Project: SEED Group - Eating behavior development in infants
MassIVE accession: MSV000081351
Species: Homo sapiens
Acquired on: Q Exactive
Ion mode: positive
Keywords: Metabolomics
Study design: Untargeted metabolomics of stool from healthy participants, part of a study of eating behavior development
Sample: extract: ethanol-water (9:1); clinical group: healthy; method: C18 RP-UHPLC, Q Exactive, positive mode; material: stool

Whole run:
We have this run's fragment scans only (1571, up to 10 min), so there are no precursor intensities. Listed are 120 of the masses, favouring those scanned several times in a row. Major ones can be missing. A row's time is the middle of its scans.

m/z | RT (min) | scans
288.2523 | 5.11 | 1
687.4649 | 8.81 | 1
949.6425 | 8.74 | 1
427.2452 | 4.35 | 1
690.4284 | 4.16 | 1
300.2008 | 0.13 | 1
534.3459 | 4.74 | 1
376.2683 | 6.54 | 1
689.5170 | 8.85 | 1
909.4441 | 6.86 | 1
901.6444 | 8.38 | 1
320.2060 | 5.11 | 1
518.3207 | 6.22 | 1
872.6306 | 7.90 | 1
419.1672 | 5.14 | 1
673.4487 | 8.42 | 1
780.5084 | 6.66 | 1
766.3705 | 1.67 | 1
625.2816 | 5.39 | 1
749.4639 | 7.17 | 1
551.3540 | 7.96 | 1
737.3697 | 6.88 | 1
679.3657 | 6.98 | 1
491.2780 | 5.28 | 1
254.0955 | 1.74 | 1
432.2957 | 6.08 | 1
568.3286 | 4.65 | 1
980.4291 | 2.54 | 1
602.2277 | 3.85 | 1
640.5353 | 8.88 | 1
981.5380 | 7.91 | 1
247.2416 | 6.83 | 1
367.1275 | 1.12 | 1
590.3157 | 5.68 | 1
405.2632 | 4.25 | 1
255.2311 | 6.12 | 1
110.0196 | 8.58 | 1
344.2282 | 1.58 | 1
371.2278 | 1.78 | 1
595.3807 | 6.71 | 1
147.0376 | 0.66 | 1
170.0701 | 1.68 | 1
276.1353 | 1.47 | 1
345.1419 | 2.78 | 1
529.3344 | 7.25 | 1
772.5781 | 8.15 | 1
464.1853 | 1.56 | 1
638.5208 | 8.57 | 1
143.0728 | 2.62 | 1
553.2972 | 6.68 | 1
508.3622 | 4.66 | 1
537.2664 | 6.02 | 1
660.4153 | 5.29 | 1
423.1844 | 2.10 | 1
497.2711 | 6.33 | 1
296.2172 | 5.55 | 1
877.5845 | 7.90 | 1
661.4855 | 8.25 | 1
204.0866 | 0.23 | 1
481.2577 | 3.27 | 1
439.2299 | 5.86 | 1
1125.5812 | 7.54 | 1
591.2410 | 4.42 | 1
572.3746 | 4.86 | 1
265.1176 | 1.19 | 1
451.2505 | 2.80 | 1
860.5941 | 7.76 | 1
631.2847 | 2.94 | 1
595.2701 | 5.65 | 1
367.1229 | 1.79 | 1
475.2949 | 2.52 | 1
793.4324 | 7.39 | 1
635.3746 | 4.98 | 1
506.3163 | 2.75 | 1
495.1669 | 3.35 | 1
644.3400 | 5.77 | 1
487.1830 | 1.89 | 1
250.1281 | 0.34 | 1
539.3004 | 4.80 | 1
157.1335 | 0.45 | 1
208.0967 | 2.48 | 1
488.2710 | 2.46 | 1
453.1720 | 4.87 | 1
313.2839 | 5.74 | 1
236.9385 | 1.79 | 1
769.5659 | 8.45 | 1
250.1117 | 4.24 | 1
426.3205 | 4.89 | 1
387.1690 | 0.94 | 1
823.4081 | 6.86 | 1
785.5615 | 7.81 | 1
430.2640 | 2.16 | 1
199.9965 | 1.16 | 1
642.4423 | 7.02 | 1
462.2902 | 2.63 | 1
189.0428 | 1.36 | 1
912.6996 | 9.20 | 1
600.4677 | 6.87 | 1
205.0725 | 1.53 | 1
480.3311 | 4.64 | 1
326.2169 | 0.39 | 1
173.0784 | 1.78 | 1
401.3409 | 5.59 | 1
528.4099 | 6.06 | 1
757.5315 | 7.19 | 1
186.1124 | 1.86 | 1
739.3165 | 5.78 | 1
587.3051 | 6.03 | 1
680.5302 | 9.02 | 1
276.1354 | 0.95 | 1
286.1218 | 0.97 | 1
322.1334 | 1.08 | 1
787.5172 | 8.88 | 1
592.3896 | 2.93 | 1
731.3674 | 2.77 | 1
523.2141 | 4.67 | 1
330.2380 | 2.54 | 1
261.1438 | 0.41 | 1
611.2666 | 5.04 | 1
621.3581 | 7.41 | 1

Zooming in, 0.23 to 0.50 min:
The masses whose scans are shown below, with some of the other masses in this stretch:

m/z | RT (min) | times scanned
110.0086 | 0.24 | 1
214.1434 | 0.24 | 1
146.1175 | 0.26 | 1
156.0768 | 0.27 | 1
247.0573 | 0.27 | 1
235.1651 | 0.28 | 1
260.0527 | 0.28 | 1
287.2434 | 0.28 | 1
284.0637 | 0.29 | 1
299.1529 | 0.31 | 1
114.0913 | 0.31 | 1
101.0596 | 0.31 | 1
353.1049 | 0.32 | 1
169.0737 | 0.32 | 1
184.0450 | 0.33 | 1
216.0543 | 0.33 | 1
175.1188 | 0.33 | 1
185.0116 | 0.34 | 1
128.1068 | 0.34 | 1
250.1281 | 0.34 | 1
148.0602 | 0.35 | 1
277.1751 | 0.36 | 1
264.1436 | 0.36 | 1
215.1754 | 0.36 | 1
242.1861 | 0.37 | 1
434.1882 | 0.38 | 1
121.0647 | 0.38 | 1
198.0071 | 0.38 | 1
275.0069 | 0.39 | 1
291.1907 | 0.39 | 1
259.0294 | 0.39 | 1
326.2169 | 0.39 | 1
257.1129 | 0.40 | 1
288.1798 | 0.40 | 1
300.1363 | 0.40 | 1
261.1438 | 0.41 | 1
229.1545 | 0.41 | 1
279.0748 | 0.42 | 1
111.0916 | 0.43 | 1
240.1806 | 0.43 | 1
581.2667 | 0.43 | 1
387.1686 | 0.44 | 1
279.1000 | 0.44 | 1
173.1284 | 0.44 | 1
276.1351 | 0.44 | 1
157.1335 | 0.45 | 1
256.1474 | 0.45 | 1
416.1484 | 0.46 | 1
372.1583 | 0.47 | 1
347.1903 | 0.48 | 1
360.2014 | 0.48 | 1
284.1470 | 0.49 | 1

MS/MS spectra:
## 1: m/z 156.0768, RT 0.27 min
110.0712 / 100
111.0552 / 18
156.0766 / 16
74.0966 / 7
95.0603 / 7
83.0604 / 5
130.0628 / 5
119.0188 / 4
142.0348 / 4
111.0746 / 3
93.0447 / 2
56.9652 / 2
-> Level 3: C6H9N3O2 | [M+H]+ | histidine or isomer | NC(Cc1cnc[nH]1)C(=O)O. (Carboxylic acids and derivatives).
Peak assignments: m/z 83.0604 C4H7N2+ loss of C2H3NO2; m/z 93.0447 C5H5N2+ loss of CH5NO2; m/z 95.0603 C5H7N2+ loss of CH3NO2; m/z 110.0712 C5H8N3+ loss of CH2O2; m/z 156.0766 C6H10N3O2+ precursor

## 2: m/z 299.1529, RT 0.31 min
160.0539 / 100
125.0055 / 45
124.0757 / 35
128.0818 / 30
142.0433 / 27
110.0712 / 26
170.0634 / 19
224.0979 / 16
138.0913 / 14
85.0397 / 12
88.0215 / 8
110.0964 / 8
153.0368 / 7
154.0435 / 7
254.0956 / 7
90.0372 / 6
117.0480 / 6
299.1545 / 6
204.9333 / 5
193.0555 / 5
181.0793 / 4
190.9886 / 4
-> Ion C13H23N4O2S+, likely [M+H]+ of C13H22N4O2S; structure open. Class: Organonitrogen compounds.
Peak assignments: m/z 85.0397 C3H5N2O+; m/z 88.0215 C3H6NS+; m/z 90.0372 C3H8NS+; m/z 110.0712 C5H8N3+; m/z 110.0964 C7H12N+; m/z 117.0480 C4H9N2S+; m/z 124.0757 C7H10NO+; m/z 125.0055 C6H5OS+; m/z 128.0818 C5H10N3O+; m/z 138.0913 C8H12NO+; m/z 142.0433 C5H8N3S+; m/z 153.0368 C8H9OS+; m/z 154.0435 C6H8N3S+; m/z 160.0539 C5H10N3OS+; m/z 170.0634 C8H12NOS+; m/z 181.0793 C9H13N2S+; m/z 224.0979 C11H16N2OS+•; m/z 254.0956 C11H16N3O2S+ loss of C2H7N; m/z 299.1545 C13H23N4O2S+ precursor

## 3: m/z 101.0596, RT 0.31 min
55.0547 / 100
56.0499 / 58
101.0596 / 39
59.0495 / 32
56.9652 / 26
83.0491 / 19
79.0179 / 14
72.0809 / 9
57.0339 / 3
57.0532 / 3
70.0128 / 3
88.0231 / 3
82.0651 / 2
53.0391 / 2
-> Ion C5H9O2+, likely [M+H]+ of C5H8O2; structure open.
Chance of each structure for C5H8O2 [M+H]+: 5-valerolactone, O=C1CCCCO1, p=24%; 4-pentenoic acid, C=CCCC(=O)O, p=5%; Gamma-Valerolactone, CC1CCC(=O)O1, p=5%; Glutaraldehyde, O=CCCCC=O, p=3%; something else, p=63%
Peak assignments: m/z 55.0547 C4H7+ loss of CH2O2; m/z 59.0495 C3H7O+ loss of C2H2O; m/z 83.0491 C5H7O+ loss of H2O; m/z 101.0596 C5H9O2+ precursor

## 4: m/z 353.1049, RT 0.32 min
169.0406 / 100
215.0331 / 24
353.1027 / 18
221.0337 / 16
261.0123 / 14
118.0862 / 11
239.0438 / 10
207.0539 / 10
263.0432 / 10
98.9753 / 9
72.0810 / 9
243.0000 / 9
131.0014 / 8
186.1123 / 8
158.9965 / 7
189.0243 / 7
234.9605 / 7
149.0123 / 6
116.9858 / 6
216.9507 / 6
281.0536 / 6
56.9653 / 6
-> By mass alone: 118.0862 C5H12NO2+, 72.0810 C4H10N+. No formula scored well. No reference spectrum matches.

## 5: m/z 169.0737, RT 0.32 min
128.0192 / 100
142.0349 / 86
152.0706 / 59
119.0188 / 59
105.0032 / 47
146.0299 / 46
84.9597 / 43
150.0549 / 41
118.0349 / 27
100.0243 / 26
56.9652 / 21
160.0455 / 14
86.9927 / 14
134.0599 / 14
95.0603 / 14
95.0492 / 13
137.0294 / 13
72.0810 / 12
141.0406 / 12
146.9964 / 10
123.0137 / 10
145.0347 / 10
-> Ion formula probably C6H14KN2O+. This ion alone may not settle the call. Much of the strong signal is not assigned to this ion.

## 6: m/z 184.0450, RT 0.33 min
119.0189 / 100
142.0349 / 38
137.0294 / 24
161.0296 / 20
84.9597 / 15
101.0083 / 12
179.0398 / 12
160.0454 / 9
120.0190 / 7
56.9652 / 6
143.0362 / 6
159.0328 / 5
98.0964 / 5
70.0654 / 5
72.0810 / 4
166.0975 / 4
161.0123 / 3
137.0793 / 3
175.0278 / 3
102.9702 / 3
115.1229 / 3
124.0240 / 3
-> Probably not a sample metabolite as such: magnesium adduct ion, MgC6H10NO4+.

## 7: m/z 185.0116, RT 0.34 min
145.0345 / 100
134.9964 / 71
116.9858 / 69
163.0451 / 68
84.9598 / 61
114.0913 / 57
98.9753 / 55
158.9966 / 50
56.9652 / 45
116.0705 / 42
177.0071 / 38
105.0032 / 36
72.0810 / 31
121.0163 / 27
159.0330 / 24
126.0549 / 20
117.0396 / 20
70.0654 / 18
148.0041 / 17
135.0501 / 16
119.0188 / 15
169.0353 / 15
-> No formula scored well. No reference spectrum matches.

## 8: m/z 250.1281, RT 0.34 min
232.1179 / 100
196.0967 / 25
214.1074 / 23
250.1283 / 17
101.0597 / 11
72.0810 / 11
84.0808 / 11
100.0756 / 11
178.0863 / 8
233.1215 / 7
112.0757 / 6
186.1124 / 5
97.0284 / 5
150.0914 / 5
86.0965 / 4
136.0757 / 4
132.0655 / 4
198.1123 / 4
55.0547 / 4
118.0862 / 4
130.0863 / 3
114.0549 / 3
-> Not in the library, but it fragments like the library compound (CC(CO)NC(C=O)C(O)C(O)C(O)CO) offset by +12.0000 = +C. 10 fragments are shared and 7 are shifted. Ion C10H20NO6+, neutral C10H19NO6. The formula is firmer than the structure.
Peak assignments: m/z 84.0808 C5H10N+; m/z 97.0284 C5H5O2+; m/z 100.0756 C5H10NO+; m/z 112.0757 C6H10NO+; m/z 114.0549 C5H8NO2+; m/z 118.0862 C5H12NO2+; m/z 130.0863 C6H12NO2+; m/z 136.0757 C8H10NO+; m/z 150.0914 C9H12NO+; m/z 178.0863 C10H12NO2+; m/z 186.1124 C9H16NO3+ loss of CH2O2 + H2O; m/z 196.0967 C10H14NO3+ loss of 3 H2O; m/z 214.1074 C10H16NO4+ loss of 2 H2O; m/z 232.1179 C10H18NO5+ loss of H2O; m/z 250.1283 C10H20NO6+ precursor

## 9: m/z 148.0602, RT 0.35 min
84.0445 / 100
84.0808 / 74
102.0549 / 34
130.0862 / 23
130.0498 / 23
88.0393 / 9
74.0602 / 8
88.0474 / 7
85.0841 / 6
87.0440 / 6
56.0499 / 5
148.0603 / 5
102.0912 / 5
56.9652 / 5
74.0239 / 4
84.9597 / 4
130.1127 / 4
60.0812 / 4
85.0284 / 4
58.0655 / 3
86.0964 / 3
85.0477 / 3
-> [M+H]+ of C5H9NO4: glutamic acid, NC(CCC(=O)O)C(=O)O.
Chance of each structure for C5H9NO4 [M+H]+: glutamic acid, NC(CCC(=O)O)C(=O)O, p=95%; something else, p=5%
Peak assignments: m/z 56.0499 C3H6N+ loss of C2H4O4; m/z 74.0239 C2H4NO2+ loss of C3H6O2; m/z 74.0602 C3H8NO+ loss of C2H2O3; m/z 84.0445 C4H6NO+ loss of CH2O2 + H2O; m/z 87.0440 C4H7O2+ loss of CH3NO2; m/z 88.0393 C3H6NO2+ loss of C2H4O2; m/z 102.0549 C4H8NO2+ loss of CH2O2; m/z 130.0498 C5H8NO3+ loss of H2O; m/z 148.0603 C5H10NO4+ precursor

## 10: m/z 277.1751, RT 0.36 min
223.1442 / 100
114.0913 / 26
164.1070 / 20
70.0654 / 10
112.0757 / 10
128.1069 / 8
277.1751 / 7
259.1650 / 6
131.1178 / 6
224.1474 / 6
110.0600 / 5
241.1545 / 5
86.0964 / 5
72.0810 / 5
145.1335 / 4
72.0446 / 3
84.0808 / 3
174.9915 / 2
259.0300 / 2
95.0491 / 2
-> Ion C12H25N2O5+, likely [M+H]+ of C12H24N2O5; structure open. Class: Organooxygen compounds.
Chance of each structure for C12H24N2O5 [M+H]+: CC(=O)NCCCCCNCC(=O)C(O)C(O)CO (in silico), p=15%; CC(=O)NCCCCCNCC1(O)OCC(O)C1O (in silico), p=5%; something else, p=80%
Peak assignments: m/z 70.0654 C4H8N+; m/z 72.0810 C4H10N+; m/z 86.0964 C5H12N+; m/z 110.0600 C6H8NO+; m/z 112.0757 C6H10NO+; m/z 114.0913 C6H12NO+; m/z 128.1069 C7H14NO+; m/z 131.1178 C6H15N2O+; m/z 164.1070 C10H14NO+; m/z 223.1442 C12H19N2O2+ loss of 3 H2O; m/z 241.1545 C12H21N2O3+ loss of 2 H2O; m/z 259.1650 C12H23N2O4+ loss of H2O; m/z 277.1751 C12H25N2O5+ precursor

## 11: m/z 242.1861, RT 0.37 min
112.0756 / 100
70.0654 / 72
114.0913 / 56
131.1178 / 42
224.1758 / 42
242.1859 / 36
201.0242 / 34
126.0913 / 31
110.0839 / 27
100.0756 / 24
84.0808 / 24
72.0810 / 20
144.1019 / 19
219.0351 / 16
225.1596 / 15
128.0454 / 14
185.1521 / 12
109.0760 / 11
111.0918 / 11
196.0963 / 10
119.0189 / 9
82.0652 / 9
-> Ion formula probably C12H24N3O2+.
Peak assignments: m/z 70.0654 C4H8N+; m/z 72.0810 C4H10N+; m/z 82.0652 C5H8N+; m/z 84.0808 C5H10N+; m/z 100.0756 C5H10NO+; m/z 109.0760 C6H9N2+; m/z 111.0918 C6H11N2+; m/z 112.0756 C6H10NO+; m/z 114.0913 C6H12NO+; m/z 126.0913 C7H12NO+; m/z 128.0454 C4H6N3O2+; m/z 131.1178 C6H15N2O+; m/z 144.1019 C7H14NO2+ loss of C5H10N2; m/z 224.1758 C12H22N3O+ loss of H2O; m/z 225.1596 C12H21N2O2+ loss of NH3; m/z 242.1859 C12H24N3O2+ precursor

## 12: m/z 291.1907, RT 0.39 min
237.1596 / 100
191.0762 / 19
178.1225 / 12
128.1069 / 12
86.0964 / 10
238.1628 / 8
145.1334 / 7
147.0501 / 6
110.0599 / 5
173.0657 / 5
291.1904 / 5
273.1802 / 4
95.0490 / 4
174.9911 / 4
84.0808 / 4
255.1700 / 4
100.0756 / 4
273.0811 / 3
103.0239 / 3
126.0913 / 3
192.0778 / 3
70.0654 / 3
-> Ion C13H27N2O5+, likely [M+H]+ of C13H26N2O5; structure open.
Peak assignments: m/z 86.0964 C5H12N+; m/z 110.0599 C6H8NO+; m/z 128.1069 C7H14NO+; m/z 145.1334 C7H17N2O+; m/z 178.1225 C11H16NO+; m/z 237.1596 C13H21N2O2+ loss of 3 H2O; m/z 273.1802 C13H25N2O4+ loss of H2O; m/z 291.1904 C13H27N2O5+ precursor

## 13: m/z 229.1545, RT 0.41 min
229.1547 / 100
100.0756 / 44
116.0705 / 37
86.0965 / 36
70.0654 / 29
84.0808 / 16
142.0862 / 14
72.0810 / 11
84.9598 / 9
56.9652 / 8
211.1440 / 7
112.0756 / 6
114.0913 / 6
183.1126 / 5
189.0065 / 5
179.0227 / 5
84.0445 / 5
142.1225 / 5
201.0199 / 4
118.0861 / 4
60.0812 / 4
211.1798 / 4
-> Ion C11H21N2O3+, likely [M+H]+ of C11H20N2O3; structure open. Class: Carboxylic acids and derivatives.
Peak assignments: m/z 60.0812 C3H10N+; m/z 70.0654 C4H8N+; m/z 72.0810 C4H10N+; m/z 84.0445 C4H6NO+; m/z 84.0808 C5H10N+; m/z 86.0965 C5H12N+; m/z 100.0756 C5H10NO+; m/z 112.0756 C6H10NO+; m/z 114.0913 C6H12NO+; m/z 116.0705 C5H10NO2+; m/z 118.0861 C5H12NO2+; m/z 142.0862 C7H12NO2+ loss of C4H9NO; m/z 142.1225 C8H16NO+ loss of C3H5NO2; m/z 183.1126 C9H15N2O2+ loss of C2H6O; m/z 211.1440 C11H19N2O2+ loss of H2O; m/z 229.1547 C11H21N2O3+ precursor

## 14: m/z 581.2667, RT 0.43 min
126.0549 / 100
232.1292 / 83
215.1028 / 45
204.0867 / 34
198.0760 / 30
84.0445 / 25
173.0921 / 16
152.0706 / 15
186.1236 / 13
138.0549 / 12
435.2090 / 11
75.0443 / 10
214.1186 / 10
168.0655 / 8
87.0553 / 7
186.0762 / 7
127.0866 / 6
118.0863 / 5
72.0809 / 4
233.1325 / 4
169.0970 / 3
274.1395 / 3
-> Neutral losses: C6H10O4 to 435.2090. By mass alone: 173.0921 C7H13N2O3+, 168.0655 C8H10NO3+, 152.0706 C8H10NO2+, 138.0549 C7H8NO2+, 127.0866 C6H11N2O+, 126.0549 C6H8NO2+, 118.0863 C5H12NO2+, 87.0553 C3H7N2O+, 84.0445 C4H6NO+, 75.0443 C3H7O2+. Possible markers: 84.0445 (glutamate or glutamine fragment). No formula scored well. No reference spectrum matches.

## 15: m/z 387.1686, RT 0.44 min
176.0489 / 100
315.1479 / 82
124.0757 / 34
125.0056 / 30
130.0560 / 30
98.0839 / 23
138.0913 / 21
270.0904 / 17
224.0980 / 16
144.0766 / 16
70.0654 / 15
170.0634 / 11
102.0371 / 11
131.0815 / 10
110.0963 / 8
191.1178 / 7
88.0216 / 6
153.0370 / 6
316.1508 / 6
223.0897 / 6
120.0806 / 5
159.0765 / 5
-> By mass alone: 159.0765 C6H11N2O3+, 144.0766 C5H10N3O2+, 138.0913 C8H12NO+, 131.0815 C5H11N2O2+, 124.0757 C7H10NO+, 120.0806 C8H10N+, 110.0963 C7H12N+, 70.0654 C4H8N+. Ranked ion formulas (unconfirmed): C16H27N4O5S+, score 0.12. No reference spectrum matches.

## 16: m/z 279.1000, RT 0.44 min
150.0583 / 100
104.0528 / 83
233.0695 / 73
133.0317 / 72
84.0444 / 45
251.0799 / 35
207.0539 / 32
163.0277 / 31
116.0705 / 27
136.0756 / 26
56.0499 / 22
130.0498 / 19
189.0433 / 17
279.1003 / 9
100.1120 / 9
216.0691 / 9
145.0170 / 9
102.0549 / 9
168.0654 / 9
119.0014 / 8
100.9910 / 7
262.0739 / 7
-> [M+H]+ of C10H18N2O5S; probably gamma-Glutamylmethionine, CSCCC(NC(=O)CCC(N)C(=O)O)C(=O)O or a near isomer. Class: Carboxylic acids and derivatives.
Chance of each structure for C10H18N2O5S [M+H]+: gamma-Glutamylmethionine, CSCCC(NC(=O)CCC(N)C(=O)O)C(=O)O, p=37%; something else, p=63%
Peak assignments: m/z 56.0499 C3H6N+; m/z 84.0444 C4H6NO+; m/z 100.1120 C6H14N+; m/z 102.0549 C4H8NO2+; m/z 104.0528 C4H10NS+; m/z 116.0705 C5H10NO2+; m/z 130.0498 C5H8NO3+; m/z 133.0317 C5H9O2S+; m/z 136.0756 C8H10NO+; m/z 150.0583 C5H12NO2S+; m/z 168.0654 C8H10NO3+; m/z 216.0691 C9H14NO3S+ loss of CH5NO2; m/z 262.0739 C10H16NO5S+ loss of NH3; m/z 279.1003 C10H19N2O5S+ precursor

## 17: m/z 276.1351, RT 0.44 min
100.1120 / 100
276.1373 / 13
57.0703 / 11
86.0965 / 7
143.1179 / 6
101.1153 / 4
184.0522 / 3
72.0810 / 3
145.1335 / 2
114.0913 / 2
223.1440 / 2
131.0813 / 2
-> By mass alone: 143.1179 C7H15N2O+, 100.1120 C6H14N+, 86.0965 C5H12N+, 57.0703 C4H9+. Ranked ion formulas (unconfirmed): C12H23NO4P+, score 0.26. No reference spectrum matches.

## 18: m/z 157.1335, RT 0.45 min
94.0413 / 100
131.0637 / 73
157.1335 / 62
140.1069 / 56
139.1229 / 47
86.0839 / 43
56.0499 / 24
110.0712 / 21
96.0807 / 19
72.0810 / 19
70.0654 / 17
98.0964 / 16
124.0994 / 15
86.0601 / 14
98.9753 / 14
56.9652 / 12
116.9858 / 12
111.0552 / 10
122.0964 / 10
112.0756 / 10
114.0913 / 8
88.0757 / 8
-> Ion C8H17N2O+, likely [M+H]+ of C8H16N2O; structure open.
Peak assignments: m/z 56.0499 C3H6N+; m/z 70.0654 C4H8N+ loss of C4H9NO; m/z 72.0810 C4H10N+ loss of C4H7NO; m/z 86.0601 C4H8NO+ loss of C4H9N; m/z 88.0757 C4H10NO+ loss of C4H7N; m/z 96.0807 C6H10N+ loss of C2H7NO; m/z 98.0964 C6H12N+ loss of C2H5NO; m/z 112.0756 C6H10NO+ loss of C2H7N; m/z 114.0913 C6H12NO+ loss of C2H5N; m/z 122.0964 C8H12N+ loss of H2O + NH3; m/z 139.1229 C8H15N2+ loss of H2O; m/z 140.1069 C8H14NO+ loss of NH3; m/z 157.1335 C8H17N2O+ precursor

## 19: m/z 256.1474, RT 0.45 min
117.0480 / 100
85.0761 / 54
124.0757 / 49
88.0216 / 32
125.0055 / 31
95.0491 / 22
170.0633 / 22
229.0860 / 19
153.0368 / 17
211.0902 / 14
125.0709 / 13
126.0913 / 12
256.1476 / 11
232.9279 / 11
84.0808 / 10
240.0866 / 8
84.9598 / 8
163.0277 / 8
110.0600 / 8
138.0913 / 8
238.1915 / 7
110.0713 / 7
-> Ion C12H22N3OS+, likely [M+H]+ of C12H21N3OS; structure open.
Peak assignments: m/z 84.0808 C5H10N+; m/z 85.0761 C4H9N2+; m/z 88.0216 C3H6NS+; m/z 95.0491 C6H7O+; m/z 110.0600 C6H8NO+; m/z 110.0713 C5H8N3+; m/z 117.0480 C4H9N2S+; m/z 124.0757 C7H10NO+; m/z 125.0055 C6H5OS+; m/z 125.0709 C6H9N2O+; m/z 126.0913 C7H12NO+; m/z 138.0913 C8H12NO+; m/z 153.0368 C8H9OS+; m/z 170.0633 C8H12NOS+ loss of C4H10N2; m/z 211.0902 C10H15N2OS+ loss of C2H7N; m/z 256.1476 C12H22N3OS+ precursor

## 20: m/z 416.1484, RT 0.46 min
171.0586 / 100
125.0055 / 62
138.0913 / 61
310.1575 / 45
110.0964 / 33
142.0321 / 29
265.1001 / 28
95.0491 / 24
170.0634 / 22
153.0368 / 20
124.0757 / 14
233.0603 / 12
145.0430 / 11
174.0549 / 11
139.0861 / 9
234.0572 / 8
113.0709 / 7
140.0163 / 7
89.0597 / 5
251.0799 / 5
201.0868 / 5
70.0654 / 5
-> Ranked ion formulas (unconfirmed): C17H26N3O7S+, score 0.57. The first would be C17H25N3O7S as [M+H]+. Assuming C17H26N3O7S+: assigned product ions: 310.1575 C15H24N3O2S+, 265.1001 C13H17N2O2S+, 234.0572 C12H12NO2S+, 233.0603 C16H9O2+, 201.0868 C8H13N2O4+, 174.0549 C10H8NO2+, 171.0586 C7H11N2OS+, 170.0634 C8H12NOS+, 153.0368 C8H9OS+, 145.0430 C5H9N2OS+, 142.0321 C6H8NOS+, 140.0163 C6H6NOS+, 139.0861 C7H11N2O+, 138.0913 C8H12NO+, 125.0055 C6H5OS+, 124.0757 C7H10NO+, 113.0709 C5H9N2O+, 110.0964 C7H12N+, 95.0491 C6H7O+, 89.0597 C4H9O2+, 70.0654 C4H8N+. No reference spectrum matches.

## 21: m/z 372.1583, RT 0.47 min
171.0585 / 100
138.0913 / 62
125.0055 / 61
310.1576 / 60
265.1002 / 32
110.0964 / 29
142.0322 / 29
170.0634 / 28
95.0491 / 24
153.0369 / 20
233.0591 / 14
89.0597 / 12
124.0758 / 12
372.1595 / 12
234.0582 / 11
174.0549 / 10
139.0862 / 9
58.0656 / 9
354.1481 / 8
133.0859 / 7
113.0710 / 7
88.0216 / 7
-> Ion formula probably C16H26N3O5S+.
Peak assignments: m/z 58.0656 C3H8N+; m/z 88.0216 C3H6NS+; m/z 89.0597 C4H9O2+; m/z 95.0491 C6H7O+; m/z 110.0964 C7H12N+; m/z 113.0710 C5H9N2O+; m/z 124.0758 C7H10NO+; m/z 125.0055 C6H5OS+; m/z 138.0913 C8H12NO+; m/z 139.0862 C7H11N2O+; m/z 142.0322 C6H8NOS+; m/z 153.0369 C8H9OS+; m/z 170.0634 C8H12NOS+; m/z 171.0585 C7H11N2OS+; m/z 174.0549 C10H8NO2+; m/z 233.0591 C8H13N2O4S+; m/z 265.1002 C13H17N2O2S+; m/z 310.1576 C15H24N3O2S+ loss of CH2O3; m/z 354.1481 C16H24N3O4S+ loss of H2O; m/z 372.1595 C16H26N3O5S+ precursor

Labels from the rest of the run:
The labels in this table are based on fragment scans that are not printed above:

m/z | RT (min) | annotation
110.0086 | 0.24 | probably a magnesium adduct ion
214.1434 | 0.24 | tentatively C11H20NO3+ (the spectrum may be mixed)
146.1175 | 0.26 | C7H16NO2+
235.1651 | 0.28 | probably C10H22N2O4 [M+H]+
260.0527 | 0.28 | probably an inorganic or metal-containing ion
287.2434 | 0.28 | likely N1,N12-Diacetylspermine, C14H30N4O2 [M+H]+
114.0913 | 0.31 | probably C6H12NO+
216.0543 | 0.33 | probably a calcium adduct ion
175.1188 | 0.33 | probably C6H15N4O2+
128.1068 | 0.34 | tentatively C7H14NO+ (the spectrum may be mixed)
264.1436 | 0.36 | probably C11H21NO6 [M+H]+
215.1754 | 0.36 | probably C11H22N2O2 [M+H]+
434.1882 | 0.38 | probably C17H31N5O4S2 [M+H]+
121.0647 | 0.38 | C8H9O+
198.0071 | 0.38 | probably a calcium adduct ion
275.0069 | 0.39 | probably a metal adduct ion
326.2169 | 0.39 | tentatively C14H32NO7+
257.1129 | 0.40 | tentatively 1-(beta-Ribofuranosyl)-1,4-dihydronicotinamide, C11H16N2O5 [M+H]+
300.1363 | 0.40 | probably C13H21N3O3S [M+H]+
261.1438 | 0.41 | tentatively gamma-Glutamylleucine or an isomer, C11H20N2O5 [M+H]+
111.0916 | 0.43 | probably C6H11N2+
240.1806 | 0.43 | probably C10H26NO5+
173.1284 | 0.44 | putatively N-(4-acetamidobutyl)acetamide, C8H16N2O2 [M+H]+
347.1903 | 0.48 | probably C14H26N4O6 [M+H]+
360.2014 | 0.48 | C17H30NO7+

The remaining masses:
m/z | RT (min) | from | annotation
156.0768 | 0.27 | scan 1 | tentatively histidine or an isomer, C6H9N3O2 [M+H]+
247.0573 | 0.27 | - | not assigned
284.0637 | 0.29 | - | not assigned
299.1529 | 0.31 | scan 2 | probably C13H22N4O2S [M+H]+
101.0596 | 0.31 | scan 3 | probably C5H8O2 [M+H]+
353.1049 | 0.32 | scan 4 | not assigned
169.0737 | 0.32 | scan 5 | tentatively C6H14KN2O+ (the spectrum may be mixed)
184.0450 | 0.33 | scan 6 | probably a magnesium adduct ion
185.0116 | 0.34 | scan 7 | not assigned
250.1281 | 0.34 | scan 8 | C10H20NO6+
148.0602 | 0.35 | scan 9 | glutamic acid, C5H9NO4 [M+H]+
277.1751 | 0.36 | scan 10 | probably C12H24N2O5 [M+H]+
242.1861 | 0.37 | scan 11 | tentatively C12H24N3O2+
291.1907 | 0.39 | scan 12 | probably C13H26N2O5 [M+H]+
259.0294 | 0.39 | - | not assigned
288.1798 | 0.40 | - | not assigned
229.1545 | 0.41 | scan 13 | probably C11H20N2O3 [M+H]+
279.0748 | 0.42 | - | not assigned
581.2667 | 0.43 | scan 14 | not assigned
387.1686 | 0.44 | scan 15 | not assigned
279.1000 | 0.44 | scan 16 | likely gamma-Glutamylmethionine or an isomer, C10H18N2O5S [M+H]+
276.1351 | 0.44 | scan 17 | not assigned
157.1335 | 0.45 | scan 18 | probably C8H16N2O [M+H]+
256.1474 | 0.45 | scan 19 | probably C12H21N3OS [M+H]+
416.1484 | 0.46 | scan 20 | not assigned
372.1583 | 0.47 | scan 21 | tentatively C16H26N3O5S+
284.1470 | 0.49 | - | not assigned